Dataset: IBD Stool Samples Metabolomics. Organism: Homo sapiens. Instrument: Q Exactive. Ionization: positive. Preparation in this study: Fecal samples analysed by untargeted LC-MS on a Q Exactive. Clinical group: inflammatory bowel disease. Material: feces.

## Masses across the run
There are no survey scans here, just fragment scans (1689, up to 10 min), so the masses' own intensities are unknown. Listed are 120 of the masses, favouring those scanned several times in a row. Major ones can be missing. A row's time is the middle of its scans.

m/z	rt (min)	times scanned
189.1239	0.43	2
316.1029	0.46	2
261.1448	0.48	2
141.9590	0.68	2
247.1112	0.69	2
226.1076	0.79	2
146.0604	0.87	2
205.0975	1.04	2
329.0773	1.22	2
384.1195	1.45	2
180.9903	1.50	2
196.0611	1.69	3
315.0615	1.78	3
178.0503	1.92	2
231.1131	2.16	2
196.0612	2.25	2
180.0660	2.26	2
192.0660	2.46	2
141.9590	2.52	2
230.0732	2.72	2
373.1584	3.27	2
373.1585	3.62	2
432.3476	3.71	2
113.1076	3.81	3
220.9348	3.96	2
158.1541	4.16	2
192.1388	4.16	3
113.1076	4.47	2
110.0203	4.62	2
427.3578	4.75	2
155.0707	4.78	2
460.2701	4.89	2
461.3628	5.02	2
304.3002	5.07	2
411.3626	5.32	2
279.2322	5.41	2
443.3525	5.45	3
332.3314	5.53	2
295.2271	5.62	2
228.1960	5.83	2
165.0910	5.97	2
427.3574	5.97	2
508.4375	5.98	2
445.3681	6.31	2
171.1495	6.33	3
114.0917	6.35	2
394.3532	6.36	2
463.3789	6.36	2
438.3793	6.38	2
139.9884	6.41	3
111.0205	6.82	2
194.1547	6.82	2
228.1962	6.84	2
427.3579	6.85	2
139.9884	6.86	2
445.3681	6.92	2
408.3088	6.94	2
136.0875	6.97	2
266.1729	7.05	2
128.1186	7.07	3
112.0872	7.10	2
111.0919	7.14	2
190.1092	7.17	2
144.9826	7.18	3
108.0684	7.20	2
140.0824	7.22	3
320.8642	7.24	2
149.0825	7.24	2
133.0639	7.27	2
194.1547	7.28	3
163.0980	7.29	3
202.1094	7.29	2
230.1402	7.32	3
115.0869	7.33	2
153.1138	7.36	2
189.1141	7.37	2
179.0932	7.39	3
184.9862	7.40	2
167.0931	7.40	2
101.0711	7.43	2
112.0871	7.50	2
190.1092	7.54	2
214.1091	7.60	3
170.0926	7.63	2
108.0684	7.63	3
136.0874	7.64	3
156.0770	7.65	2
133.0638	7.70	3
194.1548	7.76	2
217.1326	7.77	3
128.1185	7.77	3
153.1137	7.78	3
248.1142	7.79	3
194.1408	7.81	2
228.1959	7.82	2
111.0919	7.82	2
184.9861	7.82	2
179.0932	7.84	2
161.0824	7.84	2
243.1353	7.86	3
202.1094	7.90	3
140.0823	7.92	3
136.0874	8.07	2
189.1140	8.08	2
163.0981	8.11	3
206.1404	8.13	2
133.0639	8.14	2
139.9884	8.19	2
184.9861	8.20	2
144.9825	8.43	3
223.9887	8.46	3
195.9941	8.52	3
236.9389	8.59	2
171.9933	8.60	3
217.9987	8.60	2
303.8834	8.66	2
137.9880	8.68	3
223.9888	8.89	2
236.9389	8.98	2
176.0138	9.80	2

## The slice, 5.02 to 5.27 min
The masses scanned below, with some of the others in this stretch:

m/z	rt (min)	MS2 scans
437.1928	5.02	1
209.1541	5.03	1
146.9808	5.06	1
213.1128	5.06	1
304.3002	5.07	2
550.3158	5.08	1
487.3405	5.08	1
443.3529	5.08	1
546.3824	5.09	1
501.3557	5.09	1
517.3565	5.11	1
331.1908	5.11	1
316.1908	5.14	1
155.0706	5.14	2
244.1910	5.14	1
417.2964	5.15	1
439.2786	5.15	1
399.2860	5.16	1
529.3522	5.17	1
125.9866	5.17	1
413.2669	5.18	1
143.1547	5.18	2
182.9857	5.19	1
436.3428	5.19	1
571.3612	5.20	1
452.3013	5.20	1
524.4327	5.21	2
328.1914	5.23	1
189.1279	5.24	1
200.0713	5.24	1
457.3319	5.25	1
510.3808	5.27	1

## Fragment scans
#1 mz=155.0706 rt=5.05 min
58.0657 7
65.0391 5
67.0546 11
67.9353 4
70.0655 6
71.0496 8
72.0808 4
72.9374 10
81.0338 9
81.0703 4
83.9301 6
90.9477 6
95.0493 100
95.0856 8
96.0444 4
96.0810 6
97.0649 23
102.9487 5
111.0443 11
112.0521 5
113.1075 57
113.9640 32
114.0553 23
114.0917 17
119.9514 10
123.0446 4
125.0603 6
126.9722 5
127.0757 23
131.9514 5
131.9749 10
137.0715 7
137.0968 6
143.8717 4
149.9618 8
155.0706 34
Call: Mass differences fit CO to 127.0757, C2H4O2 to 95.0493. C8H11O3+; most likely C8H10O3 as [M+H]+. No structure assigned.

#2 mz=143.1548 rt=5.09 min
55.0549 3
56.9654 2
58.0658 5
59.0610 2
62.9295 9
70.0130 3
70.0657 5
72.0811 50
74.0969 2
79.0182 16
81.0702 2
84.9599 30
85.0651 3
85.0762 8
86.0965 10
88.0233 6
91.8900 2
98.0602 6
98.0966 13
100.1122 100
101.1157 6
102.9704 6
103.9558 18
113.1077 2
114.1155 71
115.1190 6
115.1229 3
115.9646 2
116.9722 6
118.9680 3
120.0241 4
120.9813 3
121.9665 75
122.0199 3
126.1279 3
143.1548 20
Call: Mass differences fit C2H7N to 98.0966. C8H19N2+; most likely C8H18N2 as [M+H]+. No structure assigned.

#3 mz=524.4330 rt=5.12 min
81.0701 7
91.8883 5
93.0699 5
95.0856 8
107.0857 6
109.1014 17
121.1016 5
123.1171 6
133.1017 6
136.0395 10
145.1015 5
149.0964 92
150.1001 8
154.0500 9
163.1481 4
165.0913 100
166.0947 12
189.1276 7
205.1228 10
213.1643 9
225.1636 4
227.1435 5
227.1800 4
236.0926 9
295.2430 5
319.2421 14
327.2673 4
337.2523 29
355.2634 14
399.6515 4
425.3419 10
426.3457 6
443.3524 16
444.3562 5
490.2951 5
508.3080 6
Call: Ion formula probably C31H58NO5+. This scan alone may not settle the call.

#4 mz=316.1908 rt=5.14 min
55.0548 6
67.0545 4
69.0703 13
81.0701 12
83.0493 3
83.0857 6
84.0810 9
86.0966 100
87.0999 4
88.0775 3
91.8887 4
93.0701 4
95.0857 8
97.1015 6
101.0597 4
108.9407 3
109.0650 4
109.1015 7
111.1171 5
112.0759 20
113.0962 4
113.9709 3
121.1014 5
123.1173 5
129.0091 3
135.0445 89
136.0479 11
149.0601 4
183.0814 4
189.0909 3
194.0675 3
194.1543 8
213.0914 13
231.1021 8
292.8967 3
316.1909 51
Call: [M+H]+ of C19H25NO3, probably piperettine, O=C(CCCCC=Cc1ccc2c(c1)OCO2)N1CCCCC1.
Chance of each structure for C19H25NO3 [M+H]+: 0.77 piperettine, O=C(CCCCC=Cc1ccc2c(c1)OCO2)N1CCCCC1; 0.23 other

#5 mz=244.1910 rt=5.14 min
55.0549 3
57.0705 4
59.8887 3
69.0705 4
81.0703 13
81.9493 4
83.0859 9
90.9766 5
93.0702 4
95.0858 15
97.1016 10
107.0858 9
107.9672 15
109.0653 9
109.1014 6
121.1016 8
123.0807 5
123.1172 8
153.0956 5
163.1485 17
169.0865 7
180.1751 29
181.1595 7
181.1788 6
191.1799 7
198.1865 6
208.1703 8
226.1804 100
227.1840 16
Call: C13H26NO3+; most likely C13H25NO3 as [M+H]+. No structure assigned.
Chance of each structure for C13H25NO3 [M+H]+: 0.21 13-amino-13-oxotridecanoic acid, NC(=O)CCCCCCCCCCCC(=O)O (in silico); 0.79 other

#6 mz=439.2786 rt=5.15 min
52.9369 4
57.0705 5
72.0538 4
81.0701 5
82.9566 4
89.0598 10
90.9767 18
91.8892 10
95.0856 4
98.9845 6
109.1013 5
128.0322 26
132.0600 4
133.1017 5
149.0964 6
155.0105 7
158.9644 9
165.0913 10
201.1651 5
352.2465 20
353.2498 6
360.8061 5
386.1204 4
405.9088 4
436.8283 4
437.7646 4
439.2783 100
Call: C21H40N2NaO6+; most likely C21H40N2O6 as [M+Na]+. No structure assigned. This scan alone may not settle the call.

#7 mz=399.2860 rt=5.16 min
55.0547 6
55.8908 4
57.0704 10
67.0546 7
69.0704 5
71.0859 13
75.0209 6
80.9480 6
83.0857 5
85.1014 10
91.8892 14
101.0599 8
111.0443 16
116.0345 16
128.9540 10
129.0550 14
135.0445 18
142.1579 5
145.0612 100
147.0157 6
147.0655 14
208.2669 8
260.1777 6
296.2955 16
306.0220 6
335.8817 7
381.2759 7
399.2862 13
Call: The ion is C21H39N2O5+. This ion alone may not settle the call.

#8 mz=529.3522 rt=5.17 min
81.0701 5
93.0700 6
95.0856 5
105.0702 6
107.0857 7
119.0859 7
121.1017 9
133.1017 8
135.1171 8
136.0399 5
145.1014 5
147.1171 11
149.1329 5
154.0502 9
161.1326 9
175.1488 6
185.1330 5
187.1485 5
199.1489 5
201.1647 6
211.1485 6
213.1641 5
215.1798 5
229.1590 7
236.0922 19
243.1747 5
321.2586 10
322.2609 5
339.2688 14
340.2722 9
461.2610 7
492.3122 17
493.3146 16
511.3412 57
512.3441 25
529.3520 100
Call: Mass differences fit H2O to 511.3412. Ion formula probably C32H49O6+. This scan alone may not settle the call.

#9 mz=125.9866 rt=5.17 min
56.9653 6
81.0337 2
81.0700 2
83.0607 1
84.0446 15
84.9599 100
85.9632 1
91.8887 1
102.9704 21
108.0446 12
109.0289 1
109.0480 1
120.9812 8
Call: Likely calcium adduct ion: CaC3H4NO2+.

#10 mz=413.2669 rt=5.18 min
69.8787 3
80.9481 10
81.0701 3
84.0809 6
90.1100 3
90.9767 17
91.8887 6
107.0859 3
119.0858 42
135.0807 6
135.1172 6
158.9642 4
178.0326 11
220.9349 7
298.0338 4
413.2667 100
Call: Low-mass fragments fit 135.1172 C10H15+, 135.0807 C9H11O+, 119.0858 C9H11+, 84.0809 C5H10N+, 81.0701 C6H9+.

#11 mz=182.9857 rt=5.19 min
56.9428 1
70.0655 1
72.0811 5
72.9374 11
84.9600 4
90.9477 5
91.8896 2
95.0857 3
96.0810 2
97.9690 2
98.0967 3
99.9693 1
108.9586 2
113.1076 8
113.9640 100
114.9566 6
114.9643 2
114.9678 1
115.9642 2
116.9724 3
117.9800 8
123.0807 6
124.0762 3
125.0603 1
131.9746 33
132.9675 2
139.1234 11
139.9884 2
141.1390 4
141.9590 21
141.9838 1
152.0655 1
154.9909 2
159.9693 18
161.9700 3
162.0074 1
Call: Reads as inorganic or metal-containing ion.

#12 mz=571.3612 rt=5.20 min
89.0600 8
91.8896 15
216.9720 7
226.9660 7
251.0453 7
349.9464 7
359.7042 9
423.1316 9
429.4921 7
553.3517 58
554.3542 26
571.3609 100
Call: Mass differences fit H2O to 553.3517. Ion formula probably C32H52NaO7+.

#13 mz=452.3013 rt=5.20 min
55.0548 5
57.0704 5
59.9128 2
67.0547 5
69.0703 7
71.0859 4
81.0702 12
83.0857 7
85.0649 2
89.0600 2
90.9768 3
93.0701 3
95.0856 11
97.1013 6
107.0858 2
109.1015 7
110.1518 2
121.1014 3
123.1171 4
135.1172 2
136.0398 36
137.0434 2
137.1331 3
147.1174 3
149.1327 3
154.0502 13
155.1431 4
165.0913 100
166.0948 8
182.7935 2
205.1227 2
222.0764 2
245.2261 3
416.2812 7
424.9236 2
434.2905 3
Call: Ion formula probably C25H42NO6+.

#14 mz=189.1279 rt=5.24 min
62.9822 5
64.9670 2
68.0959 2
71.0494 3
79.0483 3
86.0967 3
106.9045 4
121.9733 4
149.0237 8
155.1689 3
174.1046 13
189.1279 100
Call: Low-mass fragments fit 71.0494 C4H7O+.

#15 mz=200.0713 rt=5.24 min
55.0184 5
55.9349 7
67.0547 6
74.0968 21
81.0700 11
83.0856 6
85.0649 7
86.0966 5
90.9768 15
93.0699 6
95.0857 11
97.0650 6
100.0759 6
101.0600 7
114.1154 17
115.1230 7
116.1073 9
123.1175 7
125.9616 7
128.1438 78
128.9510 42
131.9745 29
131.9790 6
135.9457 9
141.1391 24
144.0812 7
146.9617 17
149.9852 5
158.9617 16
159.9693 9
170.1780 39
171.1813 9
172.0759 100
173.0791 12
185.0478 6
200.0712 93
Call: Mass differences fit CO to 172.0759. Low-mass fragments fit 144.0812 C10H10N+, 67.0547 C5H7+.

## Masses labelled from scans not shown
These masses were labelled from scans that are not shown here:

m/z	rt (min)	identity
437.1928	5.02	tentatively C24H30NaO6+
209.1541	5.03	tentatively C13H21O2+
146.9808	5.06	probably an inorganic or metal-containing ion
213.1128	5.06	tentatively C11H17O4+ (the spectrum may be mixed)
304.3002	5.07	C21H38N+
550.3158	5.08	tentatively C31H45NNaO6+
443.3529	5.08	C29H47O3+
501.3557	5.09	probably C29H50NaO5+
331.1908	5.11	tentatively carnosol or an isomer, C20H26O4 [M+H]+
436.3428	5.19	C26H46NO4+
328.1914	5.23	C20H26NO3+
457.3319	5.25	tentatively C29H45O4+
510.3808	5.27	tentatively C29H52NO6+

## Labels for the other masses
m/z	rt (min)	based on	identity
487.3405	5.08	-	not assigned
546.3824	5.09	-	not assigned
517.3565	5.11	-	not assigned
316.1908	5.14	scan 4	likely piperettine, C19H25NO3 [M+H]+
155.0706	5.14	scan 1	probably C8H10O3 [M+H]+
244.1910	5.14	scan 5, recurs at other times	probably C13H25NO3 [M+H]+ (perhaps background, or a peak's tail)
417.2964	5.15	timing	probably [M+H]+ of the molecule that gives 439.2786 (C21H40N2O6)
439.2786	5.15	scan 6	probably C21H40N2O6 [M+Na]+
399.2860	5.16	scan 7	probably C21H39N2O5+
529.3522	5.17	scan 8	tentatively C32H49O6+
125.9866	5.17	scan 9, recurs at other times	probably a calcium adduct ion (perhaps background, or a peak's tail)
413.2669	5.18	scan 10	not assigned
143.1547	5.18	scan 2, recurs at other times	probably C8H18N2 [M+H]+ (perhaps background, or a peak's tail)
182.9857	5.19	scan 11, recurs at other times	probably an inorganic or metal-containing ion (perhaps background, or a peak's tail)
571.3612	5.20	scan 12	tentatively C32H52NaO7+
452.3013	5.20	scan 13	tentatively C25H42NO6+
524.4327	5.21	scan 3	tentatively C31H58NO5+
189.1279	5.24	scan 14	not assigned
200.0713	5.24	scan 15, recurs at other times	not assigned (perhaps background, or a peak's tail)

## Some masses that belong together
- At 5.15 min, 2 masses probably come from one molecule, C21H40N2O6: 439.2786 [M+Na]+ and 417.2964 [M+H]+.